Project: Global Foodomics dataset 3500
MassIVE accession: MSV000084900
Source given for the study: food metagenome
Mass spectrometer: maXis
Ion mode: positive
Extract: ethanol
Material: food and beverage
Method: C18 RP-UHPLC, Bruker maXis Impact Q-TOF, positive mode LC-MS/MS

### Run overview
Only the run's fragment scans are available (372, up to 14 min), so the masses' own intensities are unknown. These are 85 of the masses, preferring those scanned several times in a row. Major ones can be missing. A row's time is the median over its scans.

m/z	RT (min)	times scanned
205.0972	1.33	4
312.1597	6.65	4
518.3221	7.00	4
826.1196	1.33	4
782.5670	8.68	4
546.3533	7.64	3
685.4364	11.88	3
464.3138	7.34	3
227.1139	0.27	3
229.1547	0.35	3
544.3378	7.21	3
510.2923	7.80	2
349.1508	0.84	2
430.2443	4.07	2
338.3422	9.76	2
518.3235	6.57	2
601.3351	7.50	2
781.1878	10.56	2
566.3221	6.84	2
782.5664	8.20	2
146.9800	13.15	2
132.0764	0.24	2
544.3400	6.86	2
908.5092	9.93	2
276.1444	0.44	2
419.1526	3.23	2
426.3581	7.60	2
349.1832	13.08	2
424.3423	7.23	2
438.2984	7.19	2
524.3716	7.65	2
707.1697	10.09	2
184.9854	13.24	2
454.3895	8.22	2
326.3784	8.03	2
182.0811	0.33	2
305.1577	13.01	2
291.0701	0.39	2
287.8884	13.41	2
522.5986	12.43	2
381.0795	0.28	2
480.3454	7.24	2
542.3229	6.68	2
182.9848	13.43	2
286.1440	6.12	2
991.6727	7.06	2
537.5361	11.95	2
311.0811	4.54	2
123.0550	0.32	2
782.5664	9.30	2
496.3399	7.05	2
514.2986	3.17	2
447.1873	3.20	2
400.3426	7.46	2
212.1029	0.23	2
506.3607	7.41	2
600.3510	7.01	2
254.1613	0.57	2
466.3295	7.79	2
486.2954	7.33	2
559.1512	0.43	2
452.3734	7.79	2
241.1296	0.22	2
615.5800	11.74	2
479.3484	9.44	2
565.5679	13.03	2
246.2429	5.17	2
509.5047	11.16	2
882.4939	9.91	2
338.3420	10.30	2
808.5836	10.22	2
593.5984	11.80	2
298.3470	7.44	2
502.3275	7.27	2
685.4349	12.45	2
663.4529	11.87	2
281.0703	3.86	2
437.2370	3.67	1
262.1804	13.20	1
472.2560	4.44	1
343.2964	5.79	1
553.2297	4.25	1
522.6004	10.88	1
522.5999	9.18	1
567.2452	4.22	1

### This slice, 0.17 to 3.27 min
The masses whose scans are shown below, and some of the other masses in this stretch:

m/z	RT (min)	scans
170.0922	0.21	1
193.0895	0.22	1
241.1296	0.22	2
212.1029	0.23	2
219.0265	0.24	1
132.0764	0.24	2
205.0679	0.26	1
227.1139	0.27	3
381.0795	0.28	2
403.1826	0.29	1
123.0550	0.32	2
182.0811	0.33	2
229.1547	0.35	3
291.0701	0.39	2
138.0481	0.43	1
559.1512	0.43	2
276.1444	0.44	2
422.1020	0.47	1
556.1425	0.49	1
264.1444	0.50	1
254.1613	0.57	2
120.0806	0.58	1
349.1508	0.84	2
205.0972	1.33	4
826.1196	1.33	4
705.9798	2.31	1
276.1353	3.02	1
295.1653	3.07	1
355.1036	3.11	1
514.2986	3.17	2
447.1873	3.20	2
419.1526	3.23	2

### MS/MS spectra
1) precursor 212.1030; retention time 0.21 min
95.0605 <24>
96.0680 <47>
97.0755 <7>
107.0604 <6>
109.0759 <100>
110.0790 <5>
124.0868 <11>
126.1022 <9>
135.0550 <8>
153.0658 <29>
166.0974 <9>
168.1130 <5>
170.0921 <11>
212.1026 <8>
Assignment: [M+H]+ of C9H13N3O3, probably N-Acetyl-3-methylhistidine, CC(=O)NC(Cc1cncn1C)C(=O)O. Class: Carboxylic acids and derivatives.
Ranked candidates for C9H13N3O3 [M+H]+: 0.78 N-Acetyl-3-methylhistidine, CC(=O)NC(Cc1cncn1C)C(=O)O; 0.03 N-Acetyl-1-methyl-histidine, CC(=O)NC(Cc1cn(C)cn1)C(=O)O; 0.19 not listed
Annotated peaks: m/z 212.1026 precursor; m/z 170.0921 C7H12N3O2+; m/z 168.1130 C8H14N3O+; m/z 166.0974 C8H12N3O+; m/z 153.0658 C7H9N2O2+ (*C(Cc1cncn1C)C(=O)O); m/z 135.0550 C7H7N2O+; m/z 126.1022 C6H12N3+; m/z 124.0868 C6H10N3+; m/z 109.0759 C6H9N2+; m/z 107.0604 C6H7N2+; m/z 97.0755 C5H9N2+ (*Cc1cncn1C); m/z 95.0605 C5H7N2+ (*Cc1cncn1C)

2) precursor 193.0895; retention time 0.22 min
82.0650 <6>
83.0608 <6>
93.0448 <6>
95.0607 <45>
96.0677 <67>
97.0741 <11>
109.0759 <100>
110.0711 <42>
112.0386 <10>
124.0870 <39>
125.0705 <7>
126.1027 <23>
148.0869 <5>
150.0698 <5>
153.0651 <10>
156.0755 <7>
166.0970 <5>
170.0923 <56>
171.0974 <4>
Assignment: No formula scored well. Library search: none.

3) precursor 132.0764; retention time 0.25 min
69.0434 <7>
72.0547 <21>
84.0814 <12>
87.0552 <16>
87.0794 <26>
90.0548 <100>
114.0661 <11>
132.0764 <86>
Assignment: Likely formula C4H9N3O2 ([M+H]+, ion C4H10N3O2+). Class: Carboxylic acids and derivatives.
Ranked candidates for C4H9N3O2 [M+H]+: 0.45 Creatine, CN(CC(=O)O)C(=N)N; 0.10 2-carbamimidamidopropanoic acid, CC(NC(=N)N)C(=O)O; 0.03 2-[[(E)-aminomethylideneamino]-methylamino]acetic acid, CN(CC(=O)O)N=CN; 0.42 not listed
Annotated peaks: m/z 132.0764 precursor; m/z 114.0661 C4H8N3O+; m/z 90.0548 C3H8NO2+; m/z 87.0552 C3H7N2O+

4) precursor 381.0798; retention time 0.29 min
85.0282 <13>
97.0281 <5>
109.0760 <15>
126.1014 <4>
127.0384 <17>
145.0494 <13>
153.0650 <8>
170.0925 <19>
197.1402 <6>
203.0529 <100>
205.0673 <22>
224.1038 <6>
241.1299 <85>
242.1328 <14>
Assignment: Composition C15H18NaO10+; not identified further. This scan alone may not settle the call.

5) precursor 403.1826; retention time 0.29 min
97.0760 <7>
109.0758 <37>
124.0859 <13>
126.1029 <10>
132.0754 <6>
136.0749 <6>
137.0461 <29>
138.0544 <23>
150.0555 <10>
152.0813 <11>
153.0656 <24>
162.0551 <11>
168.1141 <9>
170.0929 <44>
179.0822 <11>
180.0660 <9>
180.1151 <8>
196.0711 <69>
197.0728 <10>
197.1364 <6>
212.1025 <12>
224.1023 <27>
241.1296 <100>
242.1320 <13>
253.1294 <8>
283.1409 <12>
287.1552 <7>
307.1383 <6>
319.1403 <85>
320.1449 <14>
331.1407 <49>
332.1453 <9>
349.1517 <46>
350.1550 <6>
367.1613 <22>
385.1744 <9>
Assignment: Likely formula C16H26N4O8 ([M+H]+, ion C16H27N4O8+).
Ranked candidates for C16H26N4O8 [M+H]+: 0.23 Cn1cncc1CC(NC(=O)CCNCC(=O)C(O)C(O)C(O)CO)C(=O)O (in silico); 0.77 not listed
Annotated peaks: m/z 367.1613 C16H23N4O6+; m/z 331.1407 C16H19N4O4+; m/z 319.1403 C15H19N4O4+; m/z 307.1383 C13H23O8+; m/z 287.1552 C8H23N4O7+; m/z 283.1409 C14H21NO5+•; m/z 253.1294 C11H17N4O3+; m/z 241.1296 C10H17N4O3+; m/z 224.1023 C10H14N3O3+; m/z 212.1025 C9H14N3O3+; m/z 196.0711 C8H10N3O3+; m/z 180.0660 C9H10NO3+; m/z 179.0822 C9H11N2O2+; m/z 170.0929 C7H12N3O2+; m/z 162.0551 C9H8NO2+; m/z 153.0656 C7H9N2O2+; m/z 152.0813 C7H10N3O+; m/z 150.0555 C8H8NO2+; m/z 138.0544 C7H8NO2+; m/z 137.0461 C5H5N4O+; m/z 136.0749 C8H10NO+; m/z 126.1029 C6H12N3+; m/z 124.0859 C6H10N3+; m/z 109.0758 C6H9N2+; m/z 97.0760 C5H9N2+

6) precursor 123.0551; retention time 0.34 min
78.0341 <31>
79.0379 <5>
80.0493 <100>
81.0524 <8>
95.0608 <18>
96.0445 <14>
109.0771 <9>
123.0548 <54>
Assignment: [M+H]+ of C6H6N2O, probably Nicotinamide, NC(=O)c1cccnc1. Class: Pyridines and derivatives.
Ranked candidates for C6H6N2O [M+H]+: 0.89 Nicotinamide, NC(=O)c1cccnc1; 0.11 not listed
Annotated peaks: m/z 123.0548 precursor; m/z 96.0445 C5H6NO+; m/z 95.0608 C5H7N2+; m/z 80.0493 C5H6N+; m/z 78.0341 C5H4N+

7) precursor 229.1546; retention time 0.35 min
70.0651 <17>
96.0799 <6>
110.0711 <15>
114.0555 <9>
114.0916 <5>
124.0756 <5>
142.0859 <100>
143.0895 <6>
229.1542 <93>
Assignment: [M]+ of C11H21N2O3, probably Tmap, CC(C(=O)N1CCCC1C(=O)[O-])[N+](C)(C)C.
Ranked candidates for C11H20N2O3 [M]+: 0.77 Tmap, CC(C(=O)N1CCCC1C(=O)[O-])[N+](C)(C)C; 0.23 not listed
Annotated peaks: m/z 229.1542 precursor; m/z 142.0859 C7H12NO2+; m/z 124.0756 C7H10NO+; m/z 114.0916 C6H12NO+; m/z 114.0555 C5H8NO2+; m/z 96.0799 C6H10N+; m/z 70.0651 C4H8N+ pyrrolinium (proline/pyrrolidine immonium)

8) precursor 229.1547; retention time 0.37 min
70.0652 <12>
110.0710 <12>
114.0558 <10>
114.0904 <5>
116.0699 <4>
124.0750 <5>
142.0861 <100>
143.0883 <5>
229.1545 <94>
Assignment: Tentatively Tmap, CC(C(=O)N1CCCC1C(=O)[O-])[N+](C)(C)C (C11H21N2O3, [M]+).
Ranked candidates: 0.67 Tmap, CC(C(=O)N1CCCC1C(=O)[O-])[N+](C)(C)C as [M]+; 0.03 C[N+](C)(C)CCC(=O)N1CCCC1C(=O)O as [M]+ (in silico); 0.30 not listed
Annotated peaks: m/z 229.1545 precursor; m/z 142.0861 C7H12NO2+; m/z 124.0750 C7H10NO+; m/z 116.0699 C5H10NO2+; m/z 114.0904 C6H12NO+; m/z 114.0558 C5H8NO2+; m/z 70.0652 C4H8N+

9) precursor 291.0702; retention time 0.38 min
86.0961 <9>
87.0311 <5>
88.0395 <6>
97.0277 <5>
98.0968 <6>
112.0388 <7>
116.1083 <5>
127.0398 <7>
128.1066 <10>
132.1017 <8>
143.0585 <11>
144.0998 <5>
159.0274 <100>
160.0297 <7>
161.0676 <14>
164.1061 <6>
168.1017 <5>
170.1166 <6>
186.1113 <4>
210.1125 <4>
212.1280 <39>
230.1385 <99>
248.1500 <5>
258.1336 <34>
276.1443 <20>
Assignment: [M+Na]+ of C10H12N4O5, probably Inosine, O=c1nc[nH]c2c1ncn2C1OC(CO)C(O)C1O. Some main peaks are unassigned, so the spectrum may be mixed.

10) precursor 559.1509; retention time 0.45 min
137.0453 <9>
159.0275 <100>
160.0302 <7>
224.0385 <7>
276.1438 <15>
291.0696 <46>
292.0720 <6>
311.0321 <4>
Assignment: Appears at about the same time as scan 9, and the two masses fit one molecule, C10H12N4O5, as [M+Na]+ there and [2M+Na]+ here. That would make the ion C20H24N8NaO10+.
Annotated peaks: m/z 224.0385 C5H7N5NaO4+; m/z 159.0275 C5H4N4NaO+; m/z 137.0453 C5H5N4O+

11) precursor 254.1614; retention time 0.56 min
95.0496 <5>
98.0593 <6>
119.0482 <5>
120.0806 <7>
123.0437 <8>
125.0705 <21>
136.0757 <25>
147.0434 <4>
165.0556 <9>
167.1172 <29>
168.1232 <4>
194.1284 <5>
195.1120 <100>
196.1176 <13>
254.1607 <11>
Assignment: Tentatively Verpacamide A, NC(N)=NCCCC1NC(=O)C2CCCN2C1=O or a related isomer (C11H19N5O2, [M+H]+). Class: Carboxylic acids and derivatives.
Annotated peaks: m/z 254.1607 precursor; m/z 195.1120 C10H15N2O2+; m/z 194.1284 C10H16N3O+; m/z 167.1172 C9H15N2O+; m/z 136.0757 C8H10NO+; m/z 125.0705 C6H9N2O+; m/z 123.0437 C7H7O2+; m/z 120.0806 C8H10N+; m/z 119.0482 C8H7O+; m/z 98.0593 C5H8NO+; m/z 95.0496 C6H7O+

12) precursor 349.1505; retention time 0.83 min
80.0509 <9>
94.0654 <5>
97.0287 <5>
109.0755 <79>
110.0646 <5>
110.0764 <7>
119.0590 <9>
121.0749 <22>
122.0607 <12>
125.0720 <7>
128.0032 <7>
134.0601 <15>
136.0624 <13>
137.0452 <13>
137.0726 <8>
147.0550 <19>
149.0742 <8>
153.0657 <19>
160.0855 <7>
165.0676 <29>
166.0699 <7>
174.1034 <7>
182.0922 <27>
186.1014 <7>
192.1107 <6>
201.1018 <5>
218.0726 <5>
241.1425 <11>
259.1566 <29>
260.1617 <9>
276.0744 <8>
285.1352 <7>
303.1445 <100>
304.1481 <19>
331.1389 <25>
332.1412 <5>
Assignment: Likely formula C16H20N4O5 ([M+H]+, ion C16H21N4O5+).
Annotated peaks: m/z 331.1389 C16H19N4O4+; m/z 303.1445 C15H19N4O3+; m/z 285.1352 C15H17N4O2+; m/z 201.1018 C12H13N2O+; m/z 186.1014 C11H12N3+; m/z 182.0922 C8H12N3O2+; m/z 153.0657 C7H9N2O2+; m/z 147.0550 C8H7N2O+; m/z 136.0624 C7H8N2O+•; m/z 134.0601 C8H8NO+; m/z 122.0607 C7H8NO+; m/z 121.0749 C7H9N2+; m/z 109.0755 C6H9N2+; m/z 97.0287 C5H5O2+; m/z 94.0654 C6H8N+

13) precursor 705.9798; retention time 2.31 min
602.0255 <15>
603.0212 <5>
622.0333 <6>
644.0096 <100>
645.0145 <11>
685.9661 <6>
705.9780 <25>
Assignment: Formula only (level 4): C19H22FNO20S2, [M+K]+.
Annotated peaks: m/z 705.9780 precursor; m/z 644.0096 C19H22FKO19S+•; m/z 622.0333 C18H21FNO20S+; m/z 603.0212 C17H21FKO20+

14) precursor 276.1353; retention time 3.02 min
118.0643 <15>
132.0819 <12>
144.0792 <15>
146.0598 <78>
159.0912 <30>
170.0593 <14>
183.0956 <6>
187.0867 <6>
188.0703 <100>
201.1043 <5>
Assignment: Tentatively Alanyl-tryptophan, CC(N)C(=O)NC(Cc1c[nH]c2ccccc12)C(=O)O or a related isomer (C14H17N3O3, [M+H]+). Class: Carboxylic acids and derivatives.
Annotated peaks: m/z 188.0703 C11H10NO2+; m/z 187.0867 C11H11N2O+; m/z 170.0593 C11H8NO+; m/z 159.0912 C10H11N2+; m/z 146.0598 C9H8NO+; m/z 118.0643 C8H8N+

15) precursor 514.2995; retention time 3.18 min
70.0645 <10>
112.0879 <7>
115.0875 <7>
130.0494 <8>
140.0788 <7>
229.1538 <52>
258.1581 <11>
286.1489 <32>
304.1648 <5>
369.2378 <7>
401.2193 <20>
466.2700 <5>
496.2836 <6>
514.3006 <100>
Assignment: Likely formula C22H39N7O7 ([M+H]+, ion C22H40N7O7+).
Annotated peaks: m/z 514.3006 precursor; m/z 369.2378 C19H33N2O5+; m/z 304.1648 C16H22N3O3+; m/z 258.1581 C13H18N6+•; m/z 229.1538 C11H21N2O3+; m/z 130.0494 C5H8NO3+; m/z 70.0645 C4H8N+

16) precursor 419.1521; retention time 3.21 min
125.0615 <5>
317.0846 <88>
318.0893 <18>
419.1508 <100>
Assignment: Likely formula C16H28O11 ([M+Na]+, ion C16H28NaO11+).
Annotated peaks: m/z 419.1508 precursor; m/z 317.0846 C11H18NaO9+

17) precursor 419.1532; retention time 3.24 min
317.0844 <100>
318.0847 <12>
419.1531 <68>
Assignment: Likely formula C16H28O11 ([M+Na]+, ion C16H28NaO11+). Class: Fatty Acyls.
Ranked candidates for C16H28O11 [M+Na]+: 0.14 CCC(C)C(=O)OC1OC(COC2OCC(O)C(O)C2O)C(O)C(O)C1O; 0.06 1-(3-Methylbutanoyl)-6-apiosylglucose, CC(C)CC(=O)OC1OC(COC2OCC(O)(CO)C2O)C(O)C(O)C1O; 0.80 not listed
Annotated peaks: m/z 419.1531 precursor; m/z 317.0844 C11H18NaO9+

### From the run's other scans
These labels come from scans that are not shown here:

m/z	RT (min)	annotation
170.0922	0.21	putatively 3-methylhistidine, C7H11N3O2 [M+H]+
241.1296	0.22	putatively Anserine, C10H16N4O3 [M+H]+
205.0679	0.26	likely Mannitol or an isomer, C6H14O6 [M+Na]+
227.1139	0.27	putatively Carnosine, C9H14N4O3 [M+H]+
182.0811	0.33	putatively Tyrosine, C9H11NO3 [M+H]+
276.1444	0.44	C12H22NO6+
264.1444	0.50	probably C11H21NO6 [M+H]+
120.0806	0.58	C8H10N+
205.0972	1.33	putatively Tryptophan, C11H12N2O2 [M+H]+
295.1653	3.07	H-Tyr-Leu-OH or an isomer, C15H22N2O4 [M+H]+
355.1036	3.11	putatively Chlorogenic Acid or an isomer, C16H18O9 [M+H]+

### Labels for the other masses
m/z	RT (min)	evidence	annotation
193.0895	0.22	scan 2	unknown
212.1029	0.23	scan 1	likely N-Acetyl-3-methylhistidine, C9H13N3O3 [M+H]+
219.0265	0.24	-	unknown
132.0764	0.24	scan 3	probably C4H9N3O2 [M+H]+
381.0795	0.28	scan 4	probably C15H18NaO10+
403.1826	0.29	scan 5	probably C16H26N4O8 [M+H]+
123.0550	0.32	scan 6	likely Nicotinamide, C6H6N2O [M+H]+
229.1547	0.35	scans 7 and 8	likely Tmap, C11H21N2O3 [M]+
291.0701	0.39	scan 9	likely Inosine, C10H12N4O5 [M+Na]+ (the spectrum may be mixed)
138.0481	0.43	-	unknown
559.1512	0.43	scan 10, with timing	probably [2M+Na]+ of the molecule that gives 291.0701 (likely Inosine)
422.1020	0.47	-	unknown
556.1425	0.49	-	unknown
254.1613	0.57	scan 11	tentatively Verpacamide A or an isomer, C11H19N5O2 [M+H]+
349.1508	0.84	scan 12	probably C16H20N4O5 [M+H]+
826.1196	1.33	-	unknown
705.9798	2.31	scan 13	probably C19H22FNO20S2 [M+K]+
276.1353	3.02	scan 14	tentatively Alanyl-tryptophan or an isomer, C14H17N3O3 [M+H]+
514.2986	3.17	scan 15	probably C22H39N7O7 [M+H]+
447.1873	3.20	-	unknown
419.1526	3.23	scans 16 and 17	probably C16H28O11 [M+Na]+

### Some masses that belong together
- At 0.39 min, 2 masses probably come from one molecule, likely Inosine (C10H12N4O5): 291.0701 [M+Na]+ and 559.1512 [2M+Na]+.